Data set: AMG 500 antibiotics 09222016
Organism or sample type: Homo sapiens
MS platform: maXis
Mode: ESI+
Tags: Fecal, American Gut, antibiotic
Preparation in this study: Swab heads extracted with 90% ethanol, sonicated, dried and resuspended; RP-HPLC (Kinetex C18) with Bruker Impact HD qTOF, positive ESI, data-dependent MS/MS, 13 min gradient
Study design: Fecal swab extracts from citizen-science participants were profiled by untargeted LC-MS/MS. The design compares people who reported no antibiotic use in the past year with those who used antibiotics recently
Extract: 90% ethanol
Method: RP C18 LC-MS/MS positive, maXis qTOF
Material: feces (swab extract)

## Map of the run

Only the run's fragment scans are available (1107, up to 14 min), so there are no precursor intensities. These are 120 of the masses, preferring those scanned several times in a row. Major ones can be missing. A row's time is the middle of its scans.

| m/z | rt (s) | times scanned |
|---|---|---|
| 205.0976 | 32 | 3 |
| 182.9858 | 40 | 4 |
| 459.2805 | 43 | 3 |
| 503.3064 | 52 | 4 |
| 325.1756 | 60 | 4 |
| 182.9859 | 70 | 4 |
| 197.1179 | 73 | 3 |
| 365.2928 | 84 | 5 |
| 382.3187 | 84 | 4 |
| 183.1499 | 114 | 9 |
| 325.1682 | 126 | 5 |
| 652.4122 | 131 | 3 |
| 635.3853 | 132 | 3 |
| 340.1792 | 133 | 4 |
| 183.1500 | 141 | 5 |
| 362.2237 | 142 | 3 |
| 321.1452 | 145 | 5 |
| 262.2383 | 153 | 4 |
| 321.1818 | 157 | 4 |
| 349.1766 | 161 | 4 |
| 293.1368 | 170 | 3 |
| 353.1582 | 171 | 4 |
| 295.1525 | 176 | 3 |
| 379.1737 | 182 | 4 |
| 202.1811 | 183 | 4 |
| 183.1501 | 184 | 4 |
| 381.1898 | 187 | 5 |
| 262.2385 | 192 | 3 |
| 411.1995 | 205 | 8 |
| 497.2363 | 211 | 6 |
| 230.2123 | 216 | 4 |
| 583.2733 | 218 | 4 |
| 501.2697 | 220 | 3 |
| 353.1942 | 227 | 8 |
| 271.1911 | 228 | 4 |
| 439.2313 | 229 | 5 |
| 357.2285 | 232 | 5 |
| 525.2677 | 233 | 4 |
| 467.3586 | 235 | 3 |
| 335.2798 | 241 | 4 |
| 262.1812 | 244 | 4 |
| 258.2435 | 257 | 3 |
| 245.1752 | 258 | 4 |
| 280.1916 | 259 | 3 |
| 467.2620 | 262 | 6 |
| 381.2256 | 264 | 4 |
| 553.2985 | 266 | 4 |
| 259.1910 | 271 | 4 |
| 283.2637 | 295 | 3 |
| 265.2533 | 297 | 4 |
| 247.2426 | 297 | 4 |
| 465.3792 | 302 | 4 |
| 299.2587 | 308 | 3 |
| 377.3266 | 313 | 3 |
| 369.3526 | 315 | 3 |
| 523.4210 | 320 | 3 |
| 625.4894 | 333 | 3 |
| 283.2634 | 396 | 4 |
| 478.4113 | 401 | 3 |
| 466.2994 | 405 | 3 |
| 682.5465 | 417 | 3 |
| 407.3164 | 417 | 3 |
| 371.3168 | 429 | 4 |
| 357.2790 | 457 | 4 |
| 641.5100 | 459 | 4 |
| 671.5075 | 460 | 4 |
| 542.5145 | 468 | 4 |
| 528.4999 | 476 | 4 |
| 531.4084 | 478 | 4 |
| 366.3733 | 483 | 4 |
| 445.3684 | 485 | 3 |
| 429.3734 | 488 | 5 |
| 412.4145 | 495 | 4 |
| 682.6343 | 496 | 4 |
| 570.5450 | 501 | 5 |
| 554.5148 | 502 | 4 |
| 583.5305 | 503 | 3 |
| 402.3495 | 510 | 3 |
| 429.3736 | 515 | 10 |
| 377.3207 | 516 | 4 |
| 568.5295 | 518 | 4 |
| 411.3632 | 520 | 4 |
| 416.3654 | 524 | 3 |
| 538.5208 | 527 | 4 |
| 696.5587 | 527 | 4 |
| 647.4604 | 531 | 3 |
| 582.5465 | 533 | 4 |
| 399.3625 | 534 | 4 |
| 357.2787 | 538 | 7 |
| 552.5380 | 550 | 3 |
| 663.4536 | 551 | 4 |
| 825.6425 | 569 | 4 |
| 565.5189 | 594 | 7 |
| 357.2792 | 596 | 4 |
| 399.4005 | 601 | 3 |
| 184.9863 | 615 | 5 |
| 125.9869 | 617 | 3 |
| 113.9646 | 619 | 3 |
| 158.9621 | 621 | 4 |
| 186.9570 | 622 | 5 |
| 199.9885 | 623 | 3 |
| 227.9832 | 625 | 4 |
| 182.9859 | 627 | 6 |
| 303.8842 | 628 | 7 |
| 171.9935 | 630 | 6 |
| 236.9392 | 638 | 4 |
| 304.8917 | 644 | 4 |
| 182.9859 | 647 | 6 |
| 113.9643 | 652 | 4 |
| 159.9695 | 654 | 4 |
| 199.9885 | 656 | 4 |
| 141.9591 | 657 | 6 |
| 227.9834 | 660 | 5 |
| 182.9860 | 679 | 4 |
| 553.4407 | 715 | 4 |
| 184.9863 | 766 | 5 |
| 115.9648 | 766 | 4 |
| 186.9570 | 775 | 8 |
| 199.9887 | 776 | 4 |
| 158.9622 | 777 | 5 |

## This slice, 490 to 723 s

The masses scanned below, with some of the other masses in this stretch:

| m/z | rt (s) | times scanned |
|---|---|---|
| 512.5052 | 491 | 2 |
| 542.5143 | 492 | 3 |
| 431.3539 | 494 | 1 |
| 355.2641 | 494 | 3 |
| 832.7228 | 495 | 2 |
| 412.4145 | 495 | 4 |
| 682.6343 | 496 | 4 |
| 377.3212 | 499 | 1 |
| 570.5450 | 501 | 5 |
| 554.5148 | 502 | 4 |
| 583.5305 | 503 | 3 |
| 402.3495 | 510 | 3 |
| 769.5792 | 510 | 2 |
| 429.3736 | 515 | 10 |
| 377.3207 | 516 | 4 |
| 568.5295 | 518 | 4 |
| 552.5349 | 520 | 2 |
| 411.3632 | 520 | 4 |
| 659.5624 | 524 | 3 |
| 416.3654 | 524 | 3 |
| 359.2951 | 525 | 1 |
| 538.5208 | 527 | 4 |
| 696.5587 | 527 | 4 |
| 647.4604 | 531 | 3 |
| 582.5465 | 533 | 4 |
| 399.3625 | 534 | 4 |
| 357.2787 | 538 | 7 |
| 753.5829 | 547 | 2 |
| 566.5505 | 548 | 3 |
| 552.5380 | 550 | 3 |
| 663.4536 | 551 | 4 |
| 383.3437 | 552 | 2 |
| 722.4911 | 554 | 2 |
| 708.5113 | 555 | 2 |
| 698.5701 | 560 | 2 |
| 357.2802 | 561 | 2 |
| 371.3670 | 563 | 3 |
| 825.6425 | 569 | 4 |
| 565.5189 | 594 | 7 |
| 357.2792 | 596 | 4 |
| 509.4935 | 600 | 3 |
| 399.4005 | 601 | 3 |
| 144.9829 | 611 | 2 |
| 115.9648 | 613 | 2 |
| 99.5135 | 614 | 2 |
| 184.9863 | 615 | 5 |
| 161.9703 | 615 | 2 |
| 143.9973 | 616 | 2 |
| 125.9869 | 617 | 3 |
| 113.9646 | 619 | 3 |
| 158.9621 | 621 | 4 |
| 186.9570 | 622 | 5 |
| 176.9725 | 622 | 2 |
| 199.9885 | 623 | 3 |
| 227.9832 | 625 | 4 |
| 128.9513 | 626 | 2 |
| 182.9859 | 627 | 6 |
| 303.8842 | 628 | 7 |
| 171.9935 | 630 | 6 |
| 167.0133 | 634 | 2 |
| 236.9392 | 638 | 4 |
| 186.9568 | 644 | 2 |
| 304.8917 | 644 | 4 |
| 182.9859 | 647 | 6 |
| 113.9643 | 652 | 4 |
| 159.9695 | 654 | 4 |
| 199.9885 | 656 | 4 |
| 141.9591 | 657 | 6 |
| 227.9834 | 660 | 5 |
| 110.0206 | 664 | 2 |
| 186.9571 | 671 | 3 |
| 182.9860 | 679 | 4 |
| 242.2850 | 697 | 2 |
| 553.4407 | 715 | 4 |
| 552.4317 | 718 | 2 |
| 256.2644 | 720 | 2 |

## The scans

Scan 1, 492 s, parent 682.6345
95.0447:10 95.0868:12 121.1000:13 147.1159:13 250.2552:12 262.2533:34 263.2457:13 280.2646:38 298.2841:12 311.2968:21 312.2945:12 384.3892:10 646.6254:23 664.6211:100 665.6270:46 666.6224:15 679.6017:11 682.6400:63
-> Ion formula probably C42H84NO5+.

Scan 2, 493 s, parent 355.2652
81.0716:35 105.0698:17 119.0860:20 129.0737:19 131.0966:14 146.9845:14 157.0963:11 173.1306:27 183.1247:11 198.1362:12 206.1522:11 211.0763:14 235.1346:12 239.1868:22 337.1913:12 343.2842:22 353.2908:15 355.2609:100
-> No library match. No confident formula. Low-mass fragments fit 119.0860 C9H11+, 105.0698 C8H9+.

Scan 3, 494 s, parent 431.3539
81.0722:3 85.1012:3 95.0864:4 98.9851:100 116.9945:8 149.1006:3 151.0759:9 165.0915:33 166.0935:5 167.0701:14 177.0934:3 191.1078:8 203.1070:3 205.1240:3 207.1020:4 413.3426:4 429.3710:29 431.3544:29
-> Ion formula probably C28H47O3+. This scan alone may not settle the call. Some main peaks are unassigned, so the spectrum may be mixed.

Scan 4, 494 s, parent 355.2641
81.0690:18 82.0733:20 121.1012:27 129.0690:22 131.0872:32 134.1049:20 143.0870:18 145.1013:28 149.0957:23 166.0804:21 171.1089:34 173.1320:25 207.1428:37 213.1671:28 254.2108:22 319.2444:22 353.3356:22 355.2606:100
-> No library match. No confident formula. Losses from the precursor: 2 H2O to 319.2444. Low-mass fragments fit 145.1013 C11H13+, 143.0870 C11H11+, 121.1012 C9H13+.

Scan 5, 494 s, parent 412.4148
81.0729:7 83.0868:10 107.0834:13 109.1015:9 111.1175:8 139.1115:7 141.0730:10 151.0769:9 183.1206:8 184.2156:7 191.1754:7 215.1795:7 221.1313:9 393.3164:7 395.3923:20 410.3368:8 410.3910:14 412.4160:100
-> The ion is C26H54NO2+. This scan alone may not settle the call.

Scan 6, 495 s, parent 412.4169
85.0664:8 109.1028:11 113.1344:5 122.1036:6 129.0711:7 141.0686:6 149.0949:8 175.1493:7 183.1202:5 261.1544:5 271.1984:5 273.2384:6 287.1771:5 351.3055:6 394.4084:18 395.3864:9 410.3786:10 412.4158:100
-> Ion formula probably C26H54NO2+. This scan alone may not settle the call.

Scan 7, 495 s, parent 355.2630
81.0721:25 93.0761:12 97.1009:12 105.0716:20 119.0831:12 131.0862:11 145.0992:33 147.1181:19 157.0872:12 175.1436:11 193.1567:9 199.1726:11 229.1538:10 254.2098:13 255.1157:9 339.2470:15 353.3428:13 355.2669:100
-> The ion is C24H35O2+. This scan alone may not settle the call. Some main peaks are unassigned, so the spectrum may be mixed.

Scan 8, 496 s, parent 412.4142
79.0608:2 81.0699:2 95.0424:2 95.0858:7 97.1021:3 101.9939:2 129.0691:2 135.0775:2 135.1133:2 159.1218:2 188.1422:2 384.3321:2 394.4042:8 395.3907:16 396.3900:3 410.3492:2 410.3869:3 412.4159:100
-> Tentatively NAE 24:0, CCCCCCCCCCCCCCCCCCCCCCCC(=O)NCCO or a related isomer (C26H53NO2, [M+H]+). Estimated probability 0.58.
Peaks:
  412.4159 C26H54NO2+ precursor
  395.3907 C26H51O2+
  394.4042 C26H52NO+
  97.1021 C7H13+
  95.0858 C7H11+
  81.0699 C6H9+

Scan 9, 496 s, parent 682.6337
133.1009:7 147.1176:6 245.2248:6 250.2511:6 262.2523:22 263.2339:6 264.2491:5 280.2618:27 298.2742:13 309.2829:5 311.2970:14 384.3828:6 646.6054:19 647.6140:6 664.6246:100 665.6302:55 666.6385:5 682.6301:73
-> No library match. No confident formula. Losses from the precursor: H2O to 664.6246. Low-mass fragments fit 147.1176 C11H15+.

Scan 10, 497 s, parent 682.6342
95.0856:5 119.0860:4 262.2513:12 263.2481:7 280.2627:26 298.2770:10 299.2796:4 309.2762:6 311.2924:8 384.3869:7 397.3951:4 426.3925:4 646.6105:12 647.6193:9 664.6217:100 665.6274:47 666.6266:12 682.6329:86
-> The ion is C42H84NO5+. This scan alone may not settle the call.

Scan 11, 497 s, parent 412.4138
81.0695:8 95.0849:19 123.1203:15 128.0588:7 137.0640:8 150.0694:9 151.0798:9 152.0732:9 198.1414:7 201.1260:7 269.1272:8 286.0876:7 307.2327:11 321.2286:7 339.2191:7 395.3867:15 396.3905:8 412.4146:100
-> Ion formula probably C26H54NO2+. This scan alone may not settle the call.

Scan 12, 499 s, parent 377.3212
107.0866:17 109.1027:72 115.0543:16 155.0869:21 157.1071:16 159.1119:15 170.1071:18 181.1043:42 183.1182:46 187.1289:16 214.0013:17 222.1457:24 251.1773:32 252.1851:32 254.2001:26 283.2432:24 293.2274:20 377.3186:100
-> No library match. No confident formula. Low-mass fragments fit 155.0869 C12H11+, 115.0543 C9H7+, 107.0866 C8H11+.

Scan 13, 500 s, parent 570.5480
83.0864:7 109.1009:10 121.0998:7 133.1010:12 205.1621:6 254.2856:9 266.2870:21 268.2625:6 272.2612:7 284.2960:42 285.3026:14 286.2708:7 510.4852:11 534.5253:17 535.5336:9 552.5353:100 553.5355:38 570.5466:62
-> A weak lead: Cer 35:0;O3, C35H71NO4, [M+H]+. Estimated probability 0.51.
Peaks:
  570.5466 C35H72NO4+ precursor
  552.5353 C35H70NO3+
  534.5253 C35H68NO2+
  284.2960 C18H38NO+
  272.2612 C16H34NO2+
  266.2870 C18H36N+
  254.2856 C17H36N+
  133.1010 C10H13+
  109.1009 C8H13+
  83.0864 C6H11+

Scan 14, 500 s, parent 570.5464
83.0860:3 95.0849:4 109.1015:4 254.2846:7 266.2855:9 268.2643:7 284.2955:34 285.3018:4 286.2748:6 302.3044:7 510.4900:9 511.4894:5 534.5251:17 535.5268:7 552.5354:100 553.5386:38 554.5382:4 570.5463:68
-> A weak lead: Cer 35:0;O3, C35H71NO4, [M+H]+. Estimated probability 0.52.
Peaks:
  570.5463 C35H72NO4+ precursor
  552.5354 C35H70NO3+
  534.5251 C35H68NO2+
  510.4900 C32H64NO3+
  286.2748 C17H36NO2+
  284.2955 C18H38NO+
  268.2643 C17H34NO+
  266.2855 C18H36N+
  254.2846 C17H36N+
  109.1015 C8H13+

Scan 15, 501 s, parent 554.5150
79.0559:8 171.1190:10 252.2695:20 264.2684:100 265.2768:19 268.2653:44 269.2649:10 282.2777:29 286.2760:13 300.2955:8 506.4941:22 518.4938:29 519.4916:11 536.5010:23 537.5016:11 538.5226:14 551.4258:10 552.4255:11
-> Ion C34H68NO4+, likely [M+H]+ of C34H67NO4; structure open. Estimated probability 0.85. Likely class: Sphingolipids.
Peaks:
  518.4938 C34H64NO2+
  506.4941 C33H64NO2+
  286.2760 C17H36NO2+
  268.2653 C17H34NO+
  264.2684 C18H34N+
  252.2695 C17H34N+

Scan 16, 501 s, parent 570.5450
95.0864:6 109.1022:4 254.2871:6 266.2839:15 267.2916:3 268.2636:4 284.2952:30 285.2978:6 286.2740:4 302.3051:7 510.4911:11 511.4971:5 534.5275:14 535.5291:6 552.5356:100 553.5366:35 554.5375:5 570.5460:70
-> A weak lead: Cer 35:0;O3, C35H71NO4, [M+H]+. Estimated probability 0.52.
Peaks:
  570.5460 C35H72NO4+ precursor
  552.5356 C35H70NO3+
  534.5275 C35H68NO2+
  510.4911 C32H64NO3+
  302.3051 C18H40NO2+
  284.2952 C18H38NO+
  266.2839 C18H36N+
  109.1022 C8H13+
  95.0864 C7H11+

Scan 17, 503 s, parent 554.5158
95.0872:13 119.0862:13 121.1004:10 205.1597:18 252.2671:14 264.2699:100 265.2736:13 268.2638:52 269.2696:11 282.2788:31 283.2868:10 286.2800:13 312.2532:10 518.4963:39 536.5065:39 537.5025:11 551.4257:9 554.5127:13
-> Ion C34H68NO4+, likely [M+H]+ of C34H67NO4; structure open. Estimated probability 0.86. Likely class: Sphingolipids.
Peaks:
  554.5127 C34H68NO4+ precursor
  536.5065 C34H66NO3+
  518.4963 C34H64NO2+
  312.2532 C18H34NO3+
  282.2788 C18H36NO+
  268.2638 C17H34NO+
  264.2699 C18H34N+
  205.1597 C14H21O+
  119.0862 C9H11+

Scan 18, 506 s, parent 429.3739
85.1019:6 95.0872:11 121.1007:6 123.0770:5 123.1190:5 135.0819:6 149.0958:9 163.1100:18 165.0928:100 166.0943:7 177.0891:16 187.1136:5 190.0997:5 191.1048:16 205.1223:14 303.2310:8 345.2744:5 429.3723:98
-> The ion is C29H49O2+. This scan alone may not settle the call. Some main peaks are unassigned, so the spectrum may be mixed.

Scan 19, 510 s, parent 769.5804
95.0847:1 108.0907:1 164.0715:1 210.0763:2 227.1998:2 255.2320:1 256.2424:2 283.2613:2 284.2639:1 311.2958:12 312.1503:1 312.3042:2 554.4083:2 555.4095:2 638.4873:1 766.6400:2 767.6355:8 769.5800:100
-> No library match. No confident formula.

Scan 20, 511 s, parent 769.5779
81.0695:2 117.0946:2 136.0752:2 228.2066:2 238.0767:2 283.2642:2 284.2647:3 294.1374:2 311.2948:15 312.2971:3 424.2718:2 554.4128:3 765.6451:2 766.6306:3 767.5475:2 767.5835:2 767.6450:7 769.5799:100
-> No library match. No confident formula. Low-mass fragments fit 81.0695 C6H9+.

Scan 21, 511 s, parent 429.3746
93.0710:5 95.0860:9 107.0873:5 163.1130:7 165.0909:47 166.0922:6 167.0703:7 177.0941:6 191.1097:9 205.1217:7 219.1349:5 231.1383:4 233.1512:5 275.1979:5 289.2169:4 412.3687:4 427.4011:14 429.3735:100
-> Ion formula probably C29H49O2+. Estimated probability 0.86.
Peaks:
  429.3735 C29H49O2+ precursor
  289.2169 C19H29O2+
  231.1383 C15H19O2+
  165.0909 C10H13O2+
  163.1130 C11H15O+
  95.0860 C7H11+
  93.0710 C7H9+

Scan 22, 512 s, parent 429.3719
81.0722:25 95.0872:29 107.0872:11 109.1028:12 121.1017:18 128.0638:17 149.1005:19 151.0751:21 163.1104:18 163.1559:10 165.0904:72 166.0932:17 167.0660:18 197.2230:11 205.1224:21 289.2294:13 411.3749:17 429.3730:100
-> The ion is C29H49O2+. This scan alone may not settle the call.

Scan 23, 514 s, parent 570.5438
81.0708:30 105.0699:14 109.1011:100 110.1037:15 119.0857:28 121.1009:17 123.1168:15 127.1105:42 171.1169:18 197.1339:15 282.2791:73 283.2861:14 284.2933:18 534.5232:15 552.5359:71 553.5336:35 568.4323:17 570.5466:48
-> A weak lead: Cer 35:0;O3, C35H71NO4, [M+H]+. This scan alone may not settle the call. Estimated probability 0.70.
Peaks:
  570.5466 C35H72NO4+ precursor
  552.5359 C35H70NO3+
  282.2791 C18H36NO+
  171.1169 C13H15+
  123.1168 C9H15+
  121.1009 C9H13+
  119.0857 C9H11+
  109.1011 C8H13+
  105.0699 C8H9+
  81.0708 C6H9+

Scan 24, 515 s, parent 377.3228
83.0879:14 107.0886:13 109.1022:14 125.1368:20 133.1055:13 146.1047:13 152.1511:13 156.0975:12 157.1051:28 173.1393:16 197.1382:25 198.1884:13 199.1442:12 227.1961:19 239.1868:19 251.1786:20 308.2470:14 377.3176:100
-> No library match. No confident formula. Low-mass fragments fit 109.1022 C8H13+.

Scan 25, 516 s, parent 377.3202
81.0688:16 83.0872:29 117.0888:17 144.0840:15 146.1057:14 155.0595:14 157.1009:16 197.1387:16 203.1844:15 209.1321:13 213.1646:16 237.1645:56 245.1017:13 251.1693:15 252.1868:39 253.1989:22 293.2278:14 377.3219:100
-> Ion formula probably C28H41+.

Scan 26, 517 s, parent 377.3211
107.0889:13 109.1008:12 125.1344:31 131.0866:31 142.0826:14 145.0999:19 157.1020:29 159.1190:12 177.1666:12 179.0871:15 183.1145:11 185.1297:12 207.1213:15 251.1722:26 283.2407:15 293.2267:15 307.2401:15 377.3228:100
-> The ion is C28H41+. This scan alone may not settle the call.

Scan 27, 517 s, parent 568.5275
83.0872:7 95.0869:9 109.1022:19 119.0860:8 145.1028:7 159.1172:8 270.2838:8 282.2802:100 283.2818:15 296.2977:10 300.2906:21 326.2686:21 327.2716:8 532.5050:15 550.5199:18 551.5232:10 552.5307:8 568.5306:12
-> Ion C35H70NO4+, likely [M+H]+ of C35H69NO4; structure open. Estimated probability 0.86.
Peaks:
  568.5306 C35H70NO4+ precursor
  550.5199 C35H68NO3+
  326.2686 C19H36NO3+
  300.2906 C18H38NO2+
  296.2977 C19H38NO+
  282.2802 C18H36NO+
  159.1172 C12H15+
  145.1028 C11H13+
  119.0860 C9H11+
  109.1022 C8H13+
  95.0869 C7H11+

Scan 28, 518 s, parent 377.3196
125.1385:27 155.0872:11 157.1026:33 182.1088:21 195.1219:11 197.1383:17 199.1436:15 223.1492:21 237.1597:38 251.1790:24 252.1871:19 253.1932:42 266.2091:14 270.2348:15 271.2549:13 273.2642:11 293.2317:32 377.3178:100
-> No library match. No confident formula. Low-mass fragments fit 157.1026 C12H13+, 155.0872 C12H11+.

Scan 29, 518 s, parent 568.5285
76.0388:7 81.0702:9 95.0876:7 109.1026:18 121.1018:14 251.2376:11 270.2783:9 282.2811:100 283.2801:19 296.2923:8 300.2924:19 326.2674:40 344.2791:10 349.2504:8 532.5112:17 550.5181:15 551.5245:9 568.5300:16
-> Ion C35H70NO4+, likely [M+H]+ of C35H69NO4; structure open. Estimated probability 0.86.
Peaks:
  568.5300 C35H70NO4+ precursor
  532.5112 C35H66NO2+
  344.2791 C19H38NO4+
  300.2924 C18H38NO2+
  282.2811 C18H36NO+
  251.2376 C17H31O+
  121.1018 C9H13+
  109.1026 C8H13+
  81.0702 C6H9+
  76.0388 C2H6NO2+

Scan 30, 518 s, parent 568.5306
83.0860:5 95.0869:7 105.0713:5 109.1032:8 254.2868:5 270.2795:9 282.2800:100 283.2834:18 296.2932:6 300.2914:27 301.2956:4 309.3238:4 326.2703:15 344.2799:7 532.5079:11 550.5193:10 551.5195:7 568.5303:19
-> Ion C35H70NO4+, likely [M+H]+ of C35H69NO4; structure open. Estimated probability 0.89.
Peaks:
  568.5303 C35H70NO4+ precursor
  550.5193 C35H68NO3+
  532.5079 C35H66NO2+
  344.2799 C19H38NO4+
  326.2703 C19H36NO3+
  300.2914 C18H38NO2+
  282.2800 C18H36NO+
  270.2795 C17H36NO+
  254.2868 C17H36N+
  105.0713 C8H9+
  95.0869 C7H11+
  83.0860 C6H11+

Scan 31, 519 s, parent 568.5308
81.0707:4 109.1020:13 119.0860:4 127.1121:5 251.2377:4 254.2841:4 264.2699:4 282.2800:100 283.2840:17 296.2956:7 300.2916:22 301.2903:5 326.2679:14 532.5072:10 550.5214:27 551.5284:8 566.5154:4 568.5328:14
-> Ion C35H70NO4+, likely [M+H]+ of C35H69NO4; structure open. Estimated probability 0.89.
Peaks:
  568.5328 C35H70NO4+ precursor
  550.5214 C35H68NO3+
  301.2903 C22H37+
  300.2916 C18H38NO2+
  296.2956 C19H38NO+
  282.2800 C18H36NO+
  264.2699 C18H34N+
  254.2841 C17H36N+
  127.1121 C8H15O+
  109.1020 C8H13+
  81.0707 C6H9+

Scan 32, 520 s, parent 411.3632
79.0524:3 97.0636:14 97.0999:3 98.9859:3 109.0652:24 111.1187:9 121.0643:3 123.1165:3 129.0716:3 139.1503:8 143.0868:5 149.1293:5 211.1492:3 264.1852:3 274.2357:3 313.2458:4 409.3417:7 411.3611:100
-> Ion formula probably C29H47O+. This scan alone may not settle the call.

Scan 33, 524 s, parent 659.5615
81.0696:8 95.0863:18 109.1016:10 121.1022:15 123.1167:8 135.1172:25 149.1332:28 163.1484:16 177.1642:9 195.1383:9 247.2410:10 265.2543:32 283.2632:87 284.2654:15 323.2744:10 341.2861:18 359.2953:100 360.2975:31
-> Ion C42H75O5+, likely [M+H]+ of C42H74O5; structure open. Estimated probability 0.87. Likely class: Steroids and steroid derivatives.
Peaks:
  359.2953 C24H39O2+
  341.2861 C24H37O+
  323.2744 C24H35+
  283.2632 C18H35O2+
  265.2543 C18H33O+
  195.1383 C12H19O2+
  177.1642 C13H21+
  163.1484 C12H19+
  149.1332 C11H17+
  135.1172 C10H15+
  123.1167 C9H15+
  121.1022 C9H13+
  109.1016 C8H13+
  95.0863 C7H11+
  81.0696 C6H9+

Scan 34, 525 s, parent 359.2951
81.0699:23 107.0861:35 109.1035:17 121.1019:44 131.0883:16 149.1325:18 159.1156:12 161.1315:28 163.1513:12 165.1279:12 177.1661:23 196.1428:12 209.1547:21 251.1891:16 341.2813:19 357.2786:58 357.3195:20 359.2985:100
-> The ion is C24H39O2+. May be an in-source fragment.

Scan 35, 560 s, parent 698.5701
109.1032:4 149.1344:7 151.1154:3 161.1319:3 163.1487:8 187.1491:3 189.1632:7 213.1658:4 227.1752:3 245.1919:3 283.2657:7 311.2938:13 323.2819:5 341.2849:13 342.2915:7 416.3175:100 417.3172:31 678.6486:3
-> Ion C44H76NO5+, likely [M+H]+ of C44H75NO5; structure open. Estimated probability 0.82. Likely class: Steroids and steroid derivatives.
Peaks:
  416.3175 C26H42NO3+
  341.2849 C24H37O+
  283.2657 C18H35O2+
  163.1487 C12H19+
Ranked candidates for C44H75NO5 [M+H]+:
  CCCCCCCCC=CCCCCCCCC(=O)OC1CCC2(C)C(CCC3C2CCC2(C)C(C(C)CCC(=O)NCC(=O)O)CCC32)C1 (49%)
  none of these (51%)

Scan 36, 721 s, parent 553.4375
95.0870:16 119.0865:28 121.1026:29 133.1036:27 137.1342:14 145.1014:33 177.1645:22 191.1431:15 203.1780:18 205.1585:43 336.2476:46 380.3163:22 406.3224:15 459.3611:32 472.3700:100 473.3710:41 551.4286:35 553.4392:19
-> Ion formula probably C40H57O+. This scan alone may not settle the call. Estimated probability 0.72.
Peaks:
  553.4392 C40H57O+ precursor
  472.3700 C34H48O+•
  406.3224 C29H42O+•
  336.2476 C24H32O+•
  205.1585 C14H21O+
  191.1431 C13H19O+
  177.1645 C13H21+
  145.1014 C11H13+
  121.1026 C9H13+
  119.0865 C9H11+
Ranked candidates for C40H56O [M+H]+:
  beta-Cryptoxanthin, CC(C=CC=C(C)C=CC1=C(C)CCCC1(C)C)=CC=CC=C(C)C=CC=C(C)C=CC1=C(C)CC(O)CC1(C)C (16%)
  Rubixanthin, CC(C)=CCCC(C)=CC=CC(C)=CC=CC(C)=CC=CC=C(C)C=CC=C(C)C=CC1=C(C)CC(O)CC1(C)C (8%)
  Zeinoxanthin, CC(C=CC=C(C)C=CC1=C(C)CC(O)CC1(C)C)=CC=CC=C(C)C=CC=C(C)C=CC1C(C)=CCCC1(C)C (4%)
  Mutatochrome, CC(C=CC=C(C)C=CC1=C(C)CCCC1(C)C)=CC=CC=C(C)C=CC=C(C)C1C=C2C(C)(C)CCCC2(C)O1 (4%)
  beta-carotene 15,15' epoxide, CC(C=CC1=C(C)CCCC1(C)C)=CC=CC(C)=CC1OC1C=C(C)C=CC=C(C)C=CC1=C(C)CCCC1(C)C (3%)
  none of these (65%)

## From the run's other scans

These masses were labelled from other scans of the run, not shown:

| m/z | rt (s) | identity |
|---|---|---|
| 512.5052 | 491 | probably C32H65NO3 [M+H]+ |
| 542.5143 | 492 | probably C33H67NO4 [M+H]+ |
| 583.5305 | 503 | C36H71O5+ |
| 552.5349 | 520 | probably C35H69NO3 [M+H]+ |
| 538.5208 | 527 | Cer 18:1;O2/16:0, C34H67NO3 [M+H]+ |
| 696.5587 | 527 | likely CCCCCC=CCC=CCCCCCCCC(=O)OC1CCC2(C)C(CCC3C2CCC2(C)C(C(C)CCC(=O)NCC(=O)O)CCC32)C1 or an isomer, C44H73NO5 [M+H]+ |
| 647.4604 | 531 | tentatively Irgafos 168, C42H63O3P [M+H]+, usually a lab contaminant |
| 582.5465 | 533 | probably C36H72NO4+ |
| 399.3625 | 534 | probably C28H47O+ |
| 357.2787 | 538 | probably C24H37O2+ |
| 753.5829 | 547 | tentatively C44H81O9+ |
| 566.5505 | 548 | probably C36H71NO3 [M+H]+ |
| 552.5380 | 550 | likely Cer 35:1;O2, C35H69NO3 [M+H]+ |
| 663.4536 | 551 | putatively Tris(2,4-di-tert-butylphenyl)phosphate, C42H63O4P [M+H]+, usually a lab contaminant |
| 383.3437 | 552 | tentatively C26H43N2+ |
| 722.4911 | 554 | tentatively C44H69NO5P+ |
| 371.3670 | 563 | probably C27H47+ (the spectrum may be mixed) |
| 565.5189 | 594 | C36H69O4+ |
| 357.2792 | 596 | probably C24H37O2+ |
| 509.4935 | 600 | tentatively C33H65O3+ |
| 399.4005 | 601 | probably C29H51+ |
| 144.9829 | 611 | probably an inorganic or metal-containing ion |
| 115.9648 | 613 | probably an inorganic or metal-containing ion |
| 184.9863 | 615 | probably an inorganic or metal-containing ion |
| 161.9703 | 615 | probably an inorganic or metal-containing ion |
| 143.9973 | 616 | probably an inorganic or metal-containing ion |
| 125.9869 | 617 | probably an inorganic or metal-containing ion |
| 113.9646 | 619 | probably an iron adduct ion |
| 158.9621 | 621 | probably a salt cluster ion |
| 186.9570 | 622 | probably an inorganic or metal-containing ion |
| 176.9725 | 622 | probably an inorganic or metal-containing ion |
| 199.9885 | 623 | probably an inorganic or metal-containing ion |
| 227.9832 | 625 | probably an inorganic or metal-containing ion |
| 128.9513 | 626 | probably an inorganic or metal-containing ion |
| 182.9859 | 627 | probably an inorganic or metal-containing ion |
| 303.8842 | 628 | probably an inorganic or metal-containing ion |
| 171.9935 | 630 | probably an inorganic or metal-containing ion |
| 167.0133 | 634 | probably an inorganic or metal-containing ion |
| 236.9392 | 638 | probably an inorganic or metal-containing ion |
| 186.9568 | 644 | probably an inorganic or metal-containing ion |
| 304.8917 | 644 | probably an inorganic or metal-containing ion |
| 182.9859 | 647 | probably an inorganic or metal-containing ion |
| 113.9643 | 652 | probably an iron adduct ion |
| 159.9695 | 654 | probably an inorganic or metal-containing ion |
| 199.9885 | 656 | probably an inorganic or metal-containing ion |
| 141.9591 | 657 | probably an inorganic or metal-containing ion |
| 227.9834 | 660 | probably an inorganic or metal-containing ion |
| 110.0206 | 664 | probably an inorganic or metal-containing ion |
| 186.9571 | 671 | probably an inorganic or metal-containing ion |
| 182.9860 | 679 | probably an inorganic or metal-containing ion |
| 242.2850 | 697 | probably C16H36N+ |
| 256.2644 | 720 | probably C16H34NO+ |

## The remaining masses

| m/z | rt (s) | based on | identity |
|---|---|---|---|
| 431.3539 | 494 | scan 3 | tentatively C28H47O3+ (the spectrum may be mixed) |
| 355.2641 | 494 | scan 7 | probably C24H35O2+ (the spectrum may be mixed) |
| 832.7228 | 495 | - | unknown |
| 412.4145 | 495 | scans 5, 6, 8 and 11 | tentatively NAE 24:0 or an isomer, C26H53NO2 [M+H]+ |
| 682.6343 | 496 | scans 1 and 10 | tentatively C42H84NO5+ |
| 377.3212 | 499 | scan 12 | unknown |
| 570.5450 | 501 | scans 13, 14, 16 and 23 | tentatively Cer 35:0;O3, C35H71NO4 [M+H]+ |
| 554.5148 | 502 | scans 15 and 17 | probably C34H67NO4 [M+H]+ |
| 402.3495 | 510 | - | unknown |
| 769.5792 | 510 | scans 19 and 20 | unknown |
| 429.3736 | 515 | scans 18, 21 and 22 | probably C29H49O2+ (the spectrum may be mixed) |
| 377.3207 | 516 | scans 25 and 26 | tentatively C28H41+ |
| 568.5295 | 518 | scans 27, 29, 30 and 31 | probably C35H69NO4 [M+H]+ |
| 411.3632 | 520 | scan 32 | tentatively C29H47O+ |
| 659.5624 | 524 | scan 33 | probably C42H74O5 [M+H]+ |
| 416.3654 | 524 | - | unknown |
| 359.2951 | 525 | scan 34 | probably C24H39O2+ |
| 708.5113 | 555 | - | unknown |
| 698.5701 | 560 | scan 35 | probably C44H75NO5 [M+H]+ |
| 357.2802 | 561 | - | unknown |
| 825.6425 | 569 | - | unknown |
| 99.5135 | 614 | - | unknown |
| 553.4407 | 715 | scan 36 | tentatively C40H57O+ |
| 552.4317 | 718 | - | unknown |